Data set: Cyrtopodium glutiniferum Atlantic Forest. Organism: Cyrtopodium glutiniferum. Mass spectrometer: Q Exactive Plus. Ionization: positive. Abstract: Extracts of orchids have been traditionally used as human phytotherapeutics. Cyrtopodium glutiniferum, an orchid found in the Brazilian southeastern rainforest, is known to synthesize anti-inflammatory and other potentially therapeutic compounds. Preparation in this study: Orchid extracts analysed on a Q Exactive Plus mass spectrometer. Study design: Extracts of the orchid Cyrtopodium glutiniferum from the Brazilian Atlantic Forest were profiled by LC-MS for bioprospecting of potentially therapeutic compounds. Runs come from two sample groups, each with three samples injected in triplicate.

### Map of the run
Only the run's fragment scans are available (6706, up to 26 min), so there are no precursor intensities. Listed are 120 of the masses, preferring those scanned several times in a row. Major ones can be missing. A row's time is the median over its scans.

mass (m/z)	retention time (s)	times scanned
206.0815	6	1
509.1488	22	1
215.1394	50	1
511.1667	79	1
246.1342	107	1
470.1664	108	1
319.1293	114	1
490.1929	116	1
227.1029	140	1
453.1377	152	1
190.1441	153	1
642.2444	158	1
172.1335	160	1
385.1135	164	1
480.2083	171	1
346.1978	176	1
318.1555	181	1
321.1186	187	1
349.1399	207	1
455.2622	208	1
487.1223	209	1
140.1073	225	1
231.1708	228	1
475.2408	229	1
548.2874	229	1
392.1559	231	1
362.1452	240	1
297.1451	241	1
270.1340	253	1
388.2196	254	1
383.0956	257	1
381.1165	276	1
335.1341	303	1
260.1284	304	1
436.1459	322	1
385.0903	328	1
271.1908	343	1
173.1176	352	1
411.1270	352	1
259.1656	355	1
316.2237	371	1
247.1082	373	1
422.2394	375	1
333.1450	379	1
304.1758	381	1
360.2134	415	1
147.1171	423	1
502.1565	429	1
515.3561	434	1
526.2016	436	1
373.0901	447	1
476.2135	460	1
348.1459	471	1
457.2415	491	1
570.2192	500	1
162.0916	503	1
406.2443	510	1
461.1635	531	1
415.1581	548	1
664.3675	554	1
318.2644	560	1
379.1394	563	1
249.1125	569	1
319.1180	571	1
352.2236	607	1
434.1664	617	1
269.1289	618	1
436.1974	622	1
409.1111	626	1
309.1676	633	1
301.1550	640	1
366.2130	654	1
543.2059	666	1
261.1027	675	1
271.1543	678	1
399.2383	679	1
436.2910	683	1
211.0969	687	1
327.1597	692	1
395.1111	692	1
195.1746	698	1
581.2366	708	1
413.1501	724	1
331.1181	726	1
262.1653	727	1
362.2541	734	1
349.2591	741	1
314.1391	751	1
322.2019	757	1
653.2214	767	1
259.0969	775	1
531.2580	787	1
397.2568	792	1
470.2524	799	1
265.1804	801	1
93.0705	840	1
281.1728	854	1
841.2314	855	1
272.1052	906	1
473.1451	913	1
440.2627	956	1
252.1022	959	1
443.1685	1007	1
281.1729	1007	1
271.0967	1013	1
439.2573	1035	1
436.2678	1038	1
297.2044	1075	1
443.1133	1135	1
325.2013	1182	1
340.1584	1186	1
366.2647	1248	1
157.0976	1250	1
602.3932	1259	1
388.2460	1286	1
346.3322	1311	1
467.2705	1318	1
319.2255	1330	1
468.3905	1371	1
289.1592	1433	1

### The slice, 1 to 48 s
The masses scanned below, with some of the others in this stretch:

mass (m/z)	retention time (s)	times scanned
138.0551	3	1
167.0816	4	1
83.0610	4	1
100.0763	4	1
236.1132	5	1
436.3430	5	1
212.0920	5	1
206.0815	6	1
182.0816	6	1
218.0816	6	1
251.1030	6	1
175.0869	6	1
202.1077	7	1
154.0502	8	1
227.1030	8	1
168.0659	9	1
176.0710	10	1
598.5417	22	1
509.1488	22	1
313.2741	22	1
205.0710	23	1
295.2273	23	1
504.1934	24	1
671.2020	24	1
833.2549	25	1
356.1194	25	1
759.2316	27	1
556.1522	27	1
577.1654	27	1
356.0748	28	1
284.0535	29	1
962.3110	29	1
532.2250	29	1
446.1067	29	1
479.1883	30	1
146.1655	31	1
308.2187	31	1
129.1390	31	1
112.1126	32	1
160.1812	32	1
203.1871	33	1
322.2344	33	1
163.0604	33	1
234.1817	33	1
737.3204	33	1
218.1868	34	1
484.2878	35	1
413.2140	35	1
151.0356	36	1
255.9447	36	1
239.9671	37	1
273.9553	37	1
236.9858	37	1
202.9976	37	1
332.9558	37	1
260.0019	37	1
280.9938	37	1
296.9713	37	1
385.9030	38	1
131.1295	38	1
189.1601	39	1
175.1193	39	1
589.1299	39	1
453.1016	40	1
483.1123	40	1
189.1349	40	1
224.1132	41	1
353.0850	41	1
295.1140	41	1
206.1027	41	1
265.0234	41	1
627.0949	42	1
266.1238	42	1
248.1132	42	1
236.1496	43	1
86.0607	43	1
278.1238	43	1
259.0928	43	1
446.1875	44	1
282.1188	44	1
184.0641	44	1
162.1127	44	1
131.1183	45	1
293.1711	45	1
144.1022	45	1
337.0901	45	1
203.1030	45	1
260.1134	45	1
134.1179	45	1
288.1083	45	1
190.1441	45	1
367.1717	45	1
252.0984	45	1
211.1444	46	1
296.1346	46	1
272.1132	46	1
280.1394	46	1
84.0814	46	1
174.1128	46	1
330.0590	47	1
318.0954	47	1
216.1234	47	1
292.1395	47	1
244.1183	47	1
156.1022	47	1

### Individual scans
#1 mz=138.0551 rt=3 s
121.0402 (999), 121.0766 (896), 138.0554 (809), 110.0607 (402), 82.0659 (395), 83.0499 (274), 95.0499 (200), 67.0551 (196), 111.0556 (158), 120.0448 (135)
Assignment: Tentative composition C7H8NO2+.

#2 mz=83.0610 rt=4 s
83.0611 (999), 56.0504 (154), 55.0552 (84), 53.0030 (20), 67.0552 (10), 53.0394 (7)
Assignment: Ion C4H7N2+, likely [M+H]+ of C4H6N2; structure open. (p = 0.73).
Peak assignments:
  56.0504: C3H6N+
  83.0611: C4H7N2+ precursor
Possible structures for C4H6N2 [M+H]+ (probability):
  Fomepizole, Cc1cn[nH]c1 0.12
  4-methylimidazole, Cc1cnc[nH]1 0.06
  1-Methylimidazole, Cn1ccnc1 0.05
  2-Methylimidazole, Cc1ncc[nH]1 0.04
  not listed 0.73

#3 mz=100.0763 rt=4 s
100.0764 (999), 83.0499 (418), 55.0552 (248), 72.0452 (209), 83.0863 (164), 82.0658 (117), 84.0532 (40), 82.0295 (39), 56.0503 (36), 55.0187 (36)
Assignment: Ion C5H10NO+, likely [M+H]+ of C5H9NO; structure open. (p = 0.72).
Peak assignments:
  55.0187: C3H3O+
  55.0552: C4H7+
  56.0503: C3H6N+
  72.0452: C3H6NO+
  82.0658: C5H8N+
  83.0499: C5H7O+
  100.0764: C5H10NO+ precursor

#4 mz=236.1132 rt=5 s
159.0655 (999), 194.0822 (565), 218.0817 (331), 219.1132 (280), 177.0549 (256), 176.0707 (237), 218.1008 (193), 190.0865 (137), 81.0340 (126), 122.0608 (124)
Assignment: [M+NH4]+ of C9H14O6; best candidate, uncertain: triacetin, CC(=O)OCC(COC(C)=O)OC(C)=O.

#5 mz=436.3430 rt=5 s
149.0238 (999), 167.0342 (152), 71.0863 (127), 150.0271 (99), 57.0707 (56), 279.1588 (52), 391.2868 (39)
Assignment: Ion C26H46NO4+, likely [M+NH4]+ of C26H42O4; structure open. (p = 0.91). Class: Benzene and substituted derivatives.
Peak assignments:
  57.0707: C4H9+
  71.0863: C5H11+
  149.0238: C8H5O3+
  167.0342: C8H7O4+
Possible structures for C26H42O4 [M+NH4]+ (probability):
  Dinonyl phthalate, CCCCCCCCCOC(=O)c1ccccc1C(=O)OCCCCCCCCC 0.11
  Octyl decyl phthalate, CCCCCCCCCCOC(=O)c1ccccc1C(=O)OCCCCCCCC 0.05
  1-O-heptyl 2-O-undecyl benzene-1,2-dicarboxylate, CCCCCCCCCCCOC(=O)c1ccccc1C(=O)OCCCCCCC 0.04
  bis(2-ethylheptyl) benzene-1,2-dicarboxylate, CCCCCC(CC)COC(=O)c1ccccc1C(=O)OCC(CC)CCCCC 0.03
  not listed 0.77

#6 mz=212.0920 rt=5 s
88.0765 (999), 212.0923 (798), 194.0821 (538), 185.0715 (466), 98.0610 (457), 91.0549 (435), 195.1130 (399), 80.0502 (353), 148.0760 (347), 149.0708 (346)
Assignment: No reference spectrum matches. Formula: undetermined. Precursor loses H2O to 194.0821, CH2O2 + H2O to 148.0760, C5H8O4 to 80.0502. Low-mass fragments fit 148.0760 C9H10NO+, 98.0610 C5H8NO+, 91.0549 C7H7+, 88.0765 C4H10NO+, 80.0502 C5H6N+.

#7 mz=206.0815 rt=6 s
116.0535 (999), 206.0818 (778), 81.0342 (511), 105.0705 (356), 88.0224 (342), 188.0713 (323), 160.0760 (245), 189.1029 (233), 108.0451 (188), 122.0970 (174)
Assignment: Ion formula C11H12NO3+; adduct and structure open. (p = 0.94).
Peak assignments:
  81.0342: C5H5O+
  105.0705: C8H9+
  108.0451: C6H6NO+
  122.0970: C8H12N+
  160.0760: C10H10NO+
  188.0713: C11H10NO2+
  206.0818: C11H12NO3+ precursor

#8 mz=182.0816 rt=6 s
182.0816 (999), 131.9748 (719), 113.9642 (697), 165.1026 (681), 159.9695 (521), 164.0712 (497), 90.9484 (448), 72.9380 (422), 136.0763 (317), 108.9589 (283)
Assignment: Tentative composition C9H12NO3+. Much of the strong signal is not assigned to this ion.

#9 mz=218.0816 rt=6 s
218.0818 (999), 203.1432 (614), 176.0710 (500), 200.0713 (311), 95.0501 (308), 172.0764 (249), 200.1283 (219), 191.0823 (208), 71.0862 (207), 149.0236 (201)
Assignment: Tentative composition C12H12NO3+. (p = 0.82).
Peak assignments:
  95.0501: C6H7O+
  149.0236: C8H5O3+
  172.0764: C11H10NO+
  176.0710: C10H10NO2+
  200.0713: C12H10NO2+
  218.0818: C12H12NO3+ precursor

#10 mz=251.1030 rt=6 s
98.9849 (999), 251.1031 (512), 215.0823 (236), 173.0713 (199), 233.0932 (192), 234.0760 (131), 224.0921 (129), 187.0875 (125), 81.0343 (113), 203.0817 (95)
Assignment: Tentative composition C12H15N2O4+.

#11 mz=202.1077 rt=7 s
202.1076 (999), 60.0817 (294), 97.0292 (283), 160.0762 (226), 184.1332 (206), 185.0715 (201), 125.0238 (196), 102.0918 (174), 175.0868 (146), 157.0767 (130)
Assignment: Tentative composition C9H16NO4+. (p = 0.65).
Peak assignments:
  60.0817: C3H10N+
  97.0292: C5H5O2+
  102.0918: C5H12NO+
  125.0238: C6H5O3+
  202.1076: C9H16NO4+ precursor

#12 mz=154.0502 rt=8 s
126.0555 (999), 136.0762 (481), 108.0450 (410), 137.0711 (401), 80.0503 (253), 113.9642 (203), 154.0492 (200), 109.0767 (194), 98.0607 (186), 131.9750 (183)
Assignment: Ion C7H8NO3+, likely [M+H]+ of C7H7NO3; structure open.

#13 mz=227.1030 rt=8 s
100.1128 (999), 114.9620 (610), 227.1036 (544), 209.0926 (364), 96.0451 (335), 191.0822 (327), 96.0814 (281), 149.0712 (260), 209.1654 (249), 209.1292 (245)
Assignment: Ion formula C10H15N2O4+; adduct and structure open. (p = 0.99).
Peak assignments:
  96.0451: C5H6NO+
  96.0814: C6H10N+
  149.0712: C8H9N2O+
  191.0822: C10H11N2O2+
  209.0926: C10H13N2O3+
  227.1036: C10H15N2O4+ precursor

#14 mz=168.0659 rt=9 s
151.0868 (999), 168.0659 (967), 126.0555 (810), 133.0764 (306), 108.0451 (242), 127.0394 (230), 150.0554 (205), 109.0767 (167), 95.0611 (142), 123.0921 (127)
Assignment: Ion formula C8H10NO3+; adduct and structure open. (p = 1.00).
Peak assignments:
  108.0451: C6H6NO+
  126.0555: C6H8NO2+
  127.0394: C6H7O3+
  150.0554: C8H8NO2+
  168.0659: C8H10NO3+ precursor

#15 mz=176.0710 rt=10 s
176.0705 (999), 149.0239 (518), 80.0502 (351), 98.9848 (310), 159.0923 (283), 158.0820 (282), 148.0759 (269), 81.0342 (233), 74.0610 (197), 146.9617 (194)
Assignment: Tentative composition C10H10NO2+. This scan alone may not settle the call.

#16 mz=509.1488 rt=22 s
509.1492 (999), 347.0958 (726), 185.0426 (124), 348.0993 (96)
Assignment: Ion C18H30NaO15+, likely [M+Na]+ of C18H30O15; structure open. (p = 0.85). Class: Organooxygen compounds.
Peak assignments:
  185.0426: C6H10NaO5+
  347.0958: C12H20NaO10+
  509.1492: C18H30NaO15+ precursor

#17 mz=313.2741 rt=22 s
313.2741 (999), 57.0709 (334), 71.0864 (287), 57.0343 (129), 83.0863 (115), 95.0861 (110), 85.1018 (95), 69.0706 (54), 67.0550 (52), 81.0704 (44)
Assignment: Likely the lipid MG 16:0 (C19H38O4, [M+H-H2O]+). (p = 0.82).
Peak assignments:
  57.0343: C3H5O+
  57.0709: C4H9+
  67.0550: C5H7+
  69.0706: C5H9+
  71.0864: C5H11+
  81.0704: C6H9+
  83.0863: C6H11+
  85.1018: C6H13+
  95.0861: C7H11+
  313.2741: C19H37O3+ precursor

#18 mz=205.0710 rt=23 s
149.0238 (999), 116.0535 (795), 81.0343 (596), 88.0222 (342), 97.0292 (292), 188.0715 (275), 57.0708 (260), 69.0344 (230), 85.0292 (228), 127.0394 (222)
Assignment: Ion C8H13O6+, likely [M+H]+ of C8H12O6; structure open.

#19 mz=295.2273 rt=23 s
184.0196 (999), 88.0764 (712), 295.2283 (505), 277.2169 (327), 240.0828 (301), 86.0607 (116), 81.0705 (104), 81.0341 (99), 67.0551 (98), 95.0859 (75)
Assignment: Tentative composition C18H31O3+. This spectrum alone may not be enough to confirm it. Much of the strong signal is not assigned to this ion.

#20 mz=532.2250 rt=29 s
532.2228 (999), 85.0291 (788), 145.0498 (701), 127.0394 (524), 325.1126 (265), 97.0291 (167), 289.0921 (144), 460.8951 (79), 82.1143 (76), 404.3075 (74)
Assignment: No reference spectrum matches. Formula: undetermined. Low-mass fragments fit 127.0394 C6H7O3+, 97.0291 C5H5O2+, 85.0291 C4H5O2+.

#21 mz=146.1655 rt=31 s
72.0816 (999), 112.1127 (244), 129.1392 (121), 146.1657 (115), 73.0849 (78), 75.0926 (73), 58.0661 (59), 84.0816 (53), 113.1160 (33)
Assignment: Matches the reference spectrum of spermidine. Formula C7H19N3, ion [M+H]+, structure C(CN)CCNCCCN. (Organonitrogen compounds).
Peak assignments:
  58.0661: C3H8N+
  72.0816: C4H10N+
  75.0926: C3H11N2+
  129.1392: C7H17N2+
  146.1657: C7H20N3+ precursor

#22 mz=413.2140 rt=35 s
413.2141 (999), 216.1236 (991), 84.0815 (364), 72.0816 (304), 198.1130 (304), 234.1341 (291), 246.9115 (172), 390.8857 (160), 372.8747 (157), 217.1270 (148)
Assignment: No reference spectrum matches. Ranked ion formulas (unconfirmed): C16H33N2O10+, score 0.55. The first would be C16H32N2O10 as [M+H]+. If C16H33N2O10+: assigned ions: 234.1341 C10H20NO5+, 216.1236 C10H18NO4+, 198.1130 C10H16NO3+, 84.0815 C5H10N+, 72.0816 C4H10N+.

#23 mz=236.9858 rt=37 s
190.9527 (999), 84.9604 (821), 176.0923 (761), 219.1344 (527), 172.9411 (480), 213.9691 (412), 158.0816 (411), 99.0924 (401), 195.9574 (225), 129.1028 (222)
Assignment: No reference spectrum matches. Formula: undetermined.

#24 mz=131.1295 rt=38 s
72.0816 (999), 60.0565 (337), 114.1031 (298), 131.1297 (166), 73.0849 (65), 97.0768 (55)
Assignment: [M+H]+ of Agmatine (C5H14N4); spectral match. N=C(N)NCCCCN. Belongs to Organonitrogen compounds.
Peak assignments:
  72.0816: C4H10N+
  114.1031: C5H12N3+
  131.1297: C5H15N4+ precursor

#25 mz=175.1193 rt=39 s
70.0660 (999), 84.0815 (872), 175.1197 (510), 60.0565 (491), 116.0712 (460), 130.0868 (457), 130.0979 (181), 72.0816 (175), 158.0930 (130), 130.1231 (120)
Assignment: [M+H]+ of C6H14N4O2: Arginine, NC(N)=NCCCC(N)C(=O)O. (p = 0.92). Class: Carboxylic acids and derivatives.
Peak assignments:
  70.0660: C4H8N+
  72.0816: C4H10N+
  84.0815: C5H10N+
  116.0712: C5H10NO2+
  130.0979: C5H12N3O+
  158.0930: C6H12N3O2+
  175.1197: C6H15N4O2+ precursor
Possible structures for C6H14N4O2 [M+H]+ (probability):
  Arginine, NC(N)=NCCCC(N)C(=O)O 0.92
  not listed 0.08

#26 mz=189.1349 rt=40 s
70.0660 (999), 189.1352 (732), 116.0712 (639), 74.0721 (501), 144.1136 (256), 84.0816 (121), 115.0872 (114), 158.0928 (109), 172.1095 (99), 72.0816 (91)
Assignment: [M+H]+, C7H16N4O2, CN=C(N)NCCCC(N)C(=O)O, Targinine [level 2] No standard was run, so an isomer is possible. (Organic acids and derivatives > Carboxylic acids and derivatives).
Peak assignments:
  70.0660: C4H8N+
  72.0816: C4H10N+
  115.0872: C5H11N2O+
  116.0712: C5H10NO2+
  144.1136: C6H14N3O+
  158.0928: C6H12N3O2+
  172.1095: C7H14N3O2+
  189.1352: C7H17N4O2+ precursor

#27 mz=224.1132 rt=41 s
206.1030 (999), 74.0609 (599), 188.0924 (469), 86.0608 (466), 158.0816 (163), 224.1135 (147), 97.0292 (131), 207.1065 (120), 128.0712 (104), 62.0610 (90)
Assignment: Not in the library, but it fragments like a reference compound (CC(NC(C=O)C(O)C(O)C(O)CO)C(O)O) offset by -30.0106 = -CH2O. 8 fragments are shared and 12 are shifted. Formula C8H17NO6, [M+H]+. The link is tentative.
Peak assignments:
  62.0610: C2H8NO+
  74.0609: C3H8NO+
  86.0608: C4H8NO+
  97.0292: C5H5O2+
  128.0712: C6H10NO2+
  158.0816: C7H12NO3+
  188.0924: C8H14NO4+
  206.1030: C8H16NO5+
  224.1135: C8H18NO6+ precursor

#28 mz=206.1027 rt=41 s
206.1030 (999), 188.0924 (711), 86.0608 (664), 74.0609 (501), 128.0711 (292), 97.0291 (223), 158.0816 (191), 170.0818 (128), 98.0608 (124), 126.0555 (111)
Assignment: Comes out with scan 27, and together they fit one molecule, C8H17NO6, as [M+H]+ there and [M+H-H2O]+ here. The ion is then C8H16NO5+.
Peak assignments:
  74.0609: C3H8NO+
  86.0608: C4H8NO+
  97.0291: C5H5O2+
  98.0608: C5H8NO+
  126.0555: C6H8NO2+
  128.0711: C6H10NO2+
  158.0816: C7H12NO3+
  170.0818: C8H12NO3+
  188.0924: C8H14NO4+
  206.1030: C8H16NO5+ precursor

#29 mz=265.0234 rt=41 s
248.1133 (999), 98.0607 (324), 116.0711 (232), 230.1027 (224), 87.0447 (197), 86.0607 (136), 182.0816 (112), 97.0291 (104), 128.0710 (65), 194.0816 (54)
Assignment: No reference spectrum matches. Formula: undetermined. Low-mass fragments fit 128.0710 C6H10NO2+, 116.0711 C5H10NO2+, 98.0607 C5H8NO+, 97.0291 C5H5O2+, 87.0447 C4H7O2+, 86.0607 C4H8NO+.

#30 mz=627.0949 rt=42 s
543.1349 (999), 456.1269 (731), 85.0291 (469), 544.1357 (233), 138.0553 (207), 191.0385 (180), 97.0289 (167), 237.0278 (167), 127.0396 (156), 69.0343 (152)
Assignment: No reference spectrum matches. Formula: undetermined. Low-mass fragments fit 138.0553 C7H8NO2+, 127.0396 C6H7O3+, 97.0289 C5H5O2+, 85.0291 C4H5O2+, 69.0343 C4H5O+.

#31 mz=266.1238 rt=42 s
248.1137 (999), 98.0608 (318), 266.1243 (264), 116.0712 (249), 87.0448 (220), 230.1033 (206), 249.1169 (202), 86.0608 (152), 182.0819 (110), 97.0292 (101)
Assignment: Ion C10H20NO7+, likely [M+H]+ of C10H19NO7; structure open. (p = 0.99). Class: Carboxylic acids and derivatives.
Peak assignments:
  86.0608: C4H8NO+
  87.0448: C4H7O2+
  97.0292: C5H5O2+
  98.0608: C5H8NO+
  116.0712: C5H10NO2+
  182.0819: C9H12NO3+
  230.1033: C10H16NO5+
  248.1137: C10H18NO6+
  266.1243: C10H20NO7+ precursor
Possible structures for C10H19NO7 [M+H]+ (probability):
  1-[(3-carboxypropyl)amino]-1-deoxy-fructofuranose, O=C(O)CCCNCC1(O)OC(CO)C(O)C1O 0.27
  O=C(O)CCCNCC1(O)OCC(O)C(O)C1O 0.09
  O=C(O)CCCNC1C(O)OC(CO)C(O)C1O 0.06
  O=C(O)CCCNCC(=O)C(O)C(O)C(O)CO 0.04
  O=C(O)CCCNCC1OC(O)(CO)C(O)C1O 0.03
  not listed 0.51

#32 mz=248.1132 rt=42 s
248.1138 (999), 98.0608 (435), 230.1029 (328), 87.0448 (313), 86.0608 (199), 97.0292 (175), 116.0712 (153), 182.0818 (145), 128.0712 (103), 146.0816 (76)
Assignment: Appears at about the same time as scan 31, and together they fit one molecule, C10H19NO7, as [M+H]+ there and [M+H-H2O]+ here. The ion is then C10H18NO6+.
Peak assignments:
  86.0608: C4H8NO+
  87.0448: C4H7O2+
  97.0292: C5H5O2+
  98.0608: C5H8NO+
  116.0712: C5H10NO2+
  128.0712: C6H10NO2+
  146.0816: C6H12NO3+
  182.0818: C9H12NO3+
  230.1029: C10H16NO5+
  248.1138: C10H18NO6+ precursor

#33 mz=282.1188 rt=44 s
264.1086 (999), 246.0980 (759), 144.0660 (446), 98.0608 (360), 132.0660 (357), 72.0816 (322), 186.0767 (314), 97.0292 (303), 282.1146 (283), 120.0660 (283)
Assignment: Ion C10H20NO8+, likely [M+H]+ of C10H19NO8; structure open. (p = 0.96).
Peak assignments:
  72.0816: C4H10N+
  97.0292: C5H5O2+
  98.0608: C5H8NO+
  120.0660: C4H10NO3+
  132.0660: C5H10NO3+
  144.0660: C6H10NO3+
  186.0767: C8H12NO4+
  246.0980: C10H16NO6+
  264.1086: C10H18NO7+
Possible structures for C10H19NO8 [M+H]+ (probability):
  CC(O)C(NCC1(O)OCC(O)C(O)C1O)C(=O)O 0.09
  CC(O)C(NCC(=O)C(O)C(O)C(O)CO)C(=O)O 0.06
  CC(O)C(NC(C=O)C(O)C(O)C(O)CO)C(=O)O (in silico) 0.06
  N-(1-Deoxy-1-fructosyl)threonine, CC(O)C(NCC1(O)OC(CO)C(O)C1O)C(=O)O 0.04
  not listed 0.75

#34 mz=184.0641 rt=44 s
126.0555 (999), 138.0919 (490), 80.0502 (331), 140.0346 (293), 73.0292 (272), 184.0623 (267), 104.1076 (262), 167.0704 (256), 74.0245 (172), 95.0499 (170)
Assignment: Tentative composition C5H14NO4S+. This spectrum alone may not be enough to confirm it. Much of the strong signal is not assigned to this ion.

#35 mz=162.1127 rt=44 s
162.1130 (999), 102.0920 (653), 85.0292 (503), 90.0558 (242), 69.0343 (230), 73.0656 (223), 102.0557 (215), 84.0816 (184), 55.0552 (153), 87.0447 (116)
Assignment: Ion formula C7H16NO3+; adduct and structure open. (p = 1.00).
Peak assignments:
  55.0552: C4H7+
  69.0343: C4H5O+
  73.0656: C4H9O+
  84.0816: C5H10N+
  85.0292: C4H5O2+
  87.0447: C4H7O2+
  90.0558: C3H8NO2+
  102.0557: C4H8NO2+
  102.0920: C5H12NO+
  162.1130: C7H16NO3+ precursor

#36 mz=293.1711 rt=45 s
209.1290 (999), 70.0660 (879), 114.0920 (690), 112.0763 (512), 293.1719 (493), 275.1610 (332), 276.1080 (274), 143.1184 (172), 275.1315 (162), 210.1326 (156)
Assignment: Ion C12H25N2O6+, likely [M+H]+ of C12H24N2O6; structure open. (p = 0.97). Class: Organooxygen compounds.
Peak assignments:
  70.0660: C4H8N+
  112.0763: C6H10NO+
  114.0920: C6H12NO+
  143.1184: C7H15N2O+
  209.1290: C11H17N2O2+
  275.1610: C12H23N2O5+
  293.1719: C12H25N2O6+ precursor
Possible structures for C12H24N2O6 [M+H]+ (probability):
  CC(=O)NCCCCNCC(=O)C(O)C(O)C(O)CO (in silico) 0.16
  not listed 0.84

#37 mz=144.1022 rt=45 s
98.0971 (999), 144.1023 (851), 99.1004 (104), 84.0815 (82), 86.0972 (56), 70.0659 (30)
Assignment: Ion formula C7H14NO2+; adduct and structure open. (p = 1.00).
Peak assignments:
  84.0815: C5H10N+
  86.0972: C5H12N+
  98.0971: C6H12N+
  144.1023: C7H14NO2+ precursor

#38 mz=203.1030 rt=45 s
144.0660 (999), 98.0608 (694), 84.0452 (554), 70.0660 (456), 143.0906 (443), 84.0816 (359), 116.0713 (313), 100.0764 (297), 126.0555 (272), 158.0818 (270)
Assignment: Ion formula C8H15N2O4+; adduct and structure open. (p = 1.00). Class: Carboxylic acids and derivatives.
Peak assignments:
  70.0660: C4H8N+
  84.0452: C4H6NO+
  84.0816: C5H10N+
  98.0608: C5H8NO+
  100.0764: C5H10NO+
  116.0713: C5H10NO2+
  126.0555: C6H8NO2+
  144.0660: C6H10NO3+
  158.0818: C7H12NO3+

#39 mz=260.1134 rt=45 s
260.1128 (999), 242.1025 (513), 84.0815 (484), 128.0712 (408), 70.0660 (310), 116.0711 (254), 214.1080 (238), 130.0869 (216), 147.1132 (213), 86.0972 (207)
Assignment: Ion formula C11H18NO6+; adduct and structure open. (p = 1.00). Class: Carboxylic acids and derivatives.
Peak assignments:
  70.0660: C4H8N+
  84.0815: C5H10N+
  86.0972: C5H12N+
  116.0711: C5H10NO2+
  128.0712: C6H10NO2+
  130.0869: C6H12NO2+
  214.1080: C10H16NO4+
  260.1128: C11H18NO6+ precursor
Possible structures for C11H19NO7 [M+H-H2O]+ (probability):
  O=C(CN1CCCC1C(=O)O)C(O)C(O)C(O)CO 0.33
  N-(1-Deoxy-1-fructosyl)proline, O=C(O)C1CCCN1CC1(O)OC(CO)C(O)C1O 0.08
  not listed 0.59

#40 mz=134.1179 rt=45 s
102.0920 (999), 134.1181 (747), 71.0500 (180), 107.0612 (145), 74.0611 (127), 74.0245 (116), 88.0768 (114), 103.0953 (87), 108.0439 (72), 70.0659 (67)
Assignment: Ion C6H16NO2+, likely [M+H]+ of C6H15NO2; structure open. (p = 0.83).
Peak assignments:
  70.0659: C4H8N+
  71.0500: C4H7O+
  74.0611: C3H8NO+
  88.0768: C4H10NO+
  102.0920: C5H12NO+
  134.1181: C6H16NO2+ precursor
Possible structures for C6H15NO2 [M+H]+ (probability):
  2-(propylamino)propane-1,1-diol, CCCNC(C)C(O)O 0.09
  CC(C)NC(C)C(O)O (in silico) 0.05
  not listed 0.86

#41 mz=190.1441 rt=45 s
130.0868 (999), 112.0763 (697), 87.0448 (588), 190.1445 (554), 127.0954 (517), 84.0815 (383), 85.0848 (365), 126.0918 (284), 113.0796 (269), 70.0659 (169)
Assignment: Ion C9H20NO3+, likely [M+H]+ of C9H19NO3; structure open. (p = 0.93).
Peak assignments:
  70.0659: C4H8N+
  84.0815: C5H10N+
  87.0448: C4H7O2+
  112.0763: C6H10NO+
  126.0918: C7H12NO+
  130.0868: C6H12NO2+
  190.1445: C9H20NO3+ precursor

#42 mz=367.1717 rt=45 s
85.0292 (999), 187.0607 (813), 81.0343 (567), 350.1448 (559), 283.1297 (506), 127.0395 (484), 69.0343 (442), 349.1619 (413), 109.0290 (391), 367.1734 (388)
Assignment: Ion C14H27N2O9+, likely [M+H]+ of C14H26N2O9; structure open. (p = 0.92).
Peak assignments:
  69.0343: C4H5O+
  81.0343: C5H5O+
  85.0292: C4H5O2+
  109.0290: C6H5O2+
  127.0395: C6H7O3+
  187.0607: C8H11O5+
  283.1297: C13H19N2O5+
  349.1619: C14H25N2O8+
  367.1734: C14H27N2O9+ precursor

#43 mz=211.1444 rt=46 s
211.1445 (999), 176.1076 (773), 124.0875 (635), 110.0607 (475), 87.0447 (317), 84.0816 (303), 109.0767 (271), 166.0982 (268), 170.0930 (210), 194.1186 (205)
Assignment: Ion formula C11H19N2O2+; adduct and structure open. (p = 0.99).
Peak assignments:
  84.0816: C5H10N+
  87.0447: C4H7O2+
  109.0767: C6H9N2+
  110.0607: C6H8NO+
  176.1076: C11H14NO+
  194.1186: C11H16NO2+
  211.1445: C11H19N2O2+ precursor

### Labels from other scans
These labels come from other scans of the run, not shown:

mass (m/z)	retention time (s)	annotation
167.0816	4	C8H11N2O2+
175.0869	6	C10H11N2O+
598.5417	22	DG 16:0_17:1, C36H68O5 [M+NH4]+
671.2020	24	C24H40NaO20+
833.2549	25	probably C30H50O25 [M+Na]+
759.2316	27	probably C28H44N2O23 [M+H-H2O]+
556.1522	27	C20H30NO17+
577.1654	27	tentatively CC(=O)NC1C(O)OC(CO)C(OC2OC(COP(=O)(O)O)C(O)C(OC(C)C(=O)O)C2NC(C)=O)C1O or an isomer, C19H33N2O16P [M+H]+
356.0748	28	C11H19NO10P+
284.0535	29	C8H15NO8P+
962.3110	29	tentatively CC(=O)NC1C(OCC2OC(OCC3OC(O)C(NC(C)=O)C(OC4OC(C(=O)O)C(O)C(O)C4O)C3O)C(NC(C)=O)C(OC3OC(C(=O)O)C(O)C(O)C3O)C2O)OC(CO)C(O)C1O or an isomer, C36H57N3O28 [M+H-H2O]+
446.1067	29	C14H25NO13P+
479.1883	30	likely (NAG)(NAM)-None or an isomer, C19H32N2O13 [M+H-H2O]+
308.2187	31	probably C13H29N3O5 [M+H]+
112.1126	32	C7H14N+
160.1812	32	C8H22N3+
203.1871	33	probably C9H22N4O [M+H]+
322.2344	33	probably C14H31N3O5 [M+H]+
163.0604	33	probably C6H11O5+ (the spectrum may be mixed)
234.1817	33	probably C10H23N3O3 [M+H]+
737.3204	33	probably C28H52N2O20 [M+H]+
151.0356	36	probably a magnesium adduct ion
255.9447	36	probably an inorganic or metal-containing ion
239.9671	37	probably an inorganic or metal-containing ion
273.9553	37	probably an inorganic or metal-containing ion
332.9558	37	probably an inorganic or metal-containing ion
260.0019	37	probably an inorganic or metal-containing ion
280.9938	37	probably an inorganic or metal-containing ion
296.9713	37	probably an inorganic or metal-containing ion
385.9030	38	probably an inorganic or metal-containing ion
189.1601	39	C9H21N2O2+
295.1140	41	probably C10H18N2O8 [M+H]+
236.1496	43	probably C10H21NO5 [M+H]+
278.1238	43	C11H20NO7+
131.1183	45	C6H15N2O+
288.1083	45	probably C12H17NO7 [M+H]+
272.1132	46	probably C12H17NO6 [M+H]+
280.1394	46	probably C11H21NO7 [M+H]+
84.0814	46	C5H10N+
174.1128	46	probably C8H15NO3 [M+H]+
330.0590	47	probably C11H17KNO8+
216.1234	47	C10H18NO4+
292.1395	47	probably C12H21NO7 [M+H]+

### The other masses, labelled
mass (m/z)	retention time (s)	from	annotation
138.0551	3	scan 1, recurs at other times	tentatively C7H8NO2+ (perhaps background, or a peak's tail)
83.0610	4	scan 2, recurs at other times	probably C4H6N2 [M+H]+ (perhaps background, or a peak's tail)
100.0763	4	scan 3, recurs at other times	probably C5H9NO [M+H]+ (perhaps background, or a peak's tail)
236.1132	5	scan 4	tentatively triacetin, C9H14O6 [M+NH4]+
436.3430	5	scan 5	probably C26H42O4 [M+NH4]+
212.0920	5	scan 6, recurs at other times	unknown (perhaps background, or a peak's tail)
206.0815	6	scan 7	C11H12NO3+
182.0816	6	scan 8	tentatively C9H12NO3+ (the spectrum may be mixed)
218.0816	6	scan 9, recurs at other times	tentatively C12H12NO3+ (perhaps background, or a peak's tail)
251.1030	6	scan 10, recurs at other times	tentatively C12H15N2O4+ (perhaps background, or a peak's tail)
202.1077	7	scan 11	tentatively C9H16NO4+
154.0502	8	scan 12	probably C7H7NO3 [M+H]+
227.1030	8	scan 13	C10H15N2O4+
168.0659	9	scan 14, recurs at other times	C8H10NO3+ (perhaps background, or a peak's tail)
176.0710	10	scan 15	tentatively C10H10NO2+
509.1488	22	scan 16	probably C18H30O15 [M+Na]+
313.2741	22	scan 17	likely MG 16:0, C19H38O4 [M+H-H2O]+
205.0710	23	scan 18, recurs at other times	probably C8H12O6 [M+H]+ (perhaps background, or a peak's tail)
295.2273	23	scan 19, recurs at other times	tentatively C18H31O3+ (the spectrum may be mixed) (perhaps background, or a peak's tail)
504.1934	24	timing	probably [M+NH4]+ of the molecule that gives 509.1488 (C18H30O15)
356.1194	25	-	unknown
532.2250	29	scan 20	unknown
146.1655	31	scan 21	putatively spermidine, C7H19N3 [M+H]+
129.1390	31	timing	probably [M+H-NH3]+ of the molecule that gives 146.1655 (putatively spermidine)
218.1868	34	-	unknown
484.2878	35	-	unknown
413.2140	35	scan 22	unknown
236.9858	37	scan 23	unknown
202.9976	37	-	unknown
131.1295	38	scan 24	putatively Agmatine, C5H14N4 [M+H]+
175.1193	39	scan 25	Arginine, C6H14N4O2 [M+H]+
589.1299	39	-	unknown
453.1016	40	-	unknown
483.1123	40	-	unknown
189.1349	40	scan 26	putatively Targinine, C7H16N4O2 [M+H]+
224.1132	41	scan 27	probably C8H17NO6 [M+H]+
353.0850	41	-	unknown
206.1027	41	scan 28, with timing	probably [M+H-H2O]+ of the molecule that gives 224.1132 (C8H17NO6)
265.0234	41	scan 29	unknown
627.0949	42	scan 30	unknown
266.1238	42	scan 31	probably C10H19NO7 [M+H]+
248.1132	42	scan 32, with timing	probably [M+H-H2O]+ of the molecule that gives 266.1238 (C10H19NO7)
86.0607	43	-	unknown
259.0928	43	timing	probably [M+H-2H2O]+ of the molecule that gives 295.1140 (C10H18N2O8)
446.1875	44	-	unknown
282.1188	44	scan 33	probably C10H19NO8 [M+H]+
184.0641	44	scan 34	tentatively C5H14NO4S+ (the spectrum may be mixed)
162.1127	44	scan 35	C7H16NO3+
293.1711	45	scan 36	probably C12H24N2O6 [M+H]+
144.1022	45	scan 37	C7H14NO2+
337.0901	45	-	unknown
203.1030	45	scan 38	C8H15N2O4+
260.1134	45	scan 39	C11H18NO6+
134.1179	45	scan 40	probably C6H15NO2 [M+H]+
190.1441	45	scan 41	probably C9H19NO3 [M+H]+
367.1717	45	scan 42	probably C14H26N2O9 [M+H]+
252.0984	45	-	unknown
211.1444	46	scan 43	C11H19N2O2+
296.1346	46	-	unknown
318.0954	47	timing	probably [M+K]+ of the molecule that gives 280.1394 (C11H21NO7)
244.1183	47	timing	probably [M+H-2H2O]+ of the molecule that gives 280.1394 (C11H21NO7)
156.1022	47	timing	probably [M+H-H2O]+ of the molecule that gives 174.1128 (C8H15NO3)

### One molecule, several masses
- At 22 s, 2 masses probably come from one molecule, C18H30O15: 509.1488 [M+Na]+ and 504.1934 [M+NH4]+.
- At 31 s, 2 masses probably come from one molecule, putatively spermidine (C7H19N3): 146.1655 [M+H]+ and 129.1390 [M+H-NH3]+.
- At 41 s, 2 masses probably come from one molecule, C8H17NO6: 224.1132 [M+H]+ and 206.1027 [M+H-H2O]+.
- At 41 s, 2 masses probably come from one molecule, C10H18N2O8: 295.1140 [M+H]+ and 259.0928 [M+H-2H2O]+.
- At 42 s, 2 masses probably come from one molecule, C10H19NO7: 266.1238 [M+H]+ and 248.1132 [M+H-H2O]+.
- At 46 s, 3 masses probably come from one molecule, C11H21NO7: 280.1394 [M+H]+, 318.0954 [M+K]+ and 244.1183 [M+H-2H2O]+.
- At 46 s, 2 masses probably come from one molecule, C8H15NO3: 174.1128 [M+H]+ and 156.1022 [M+H-H2O]+.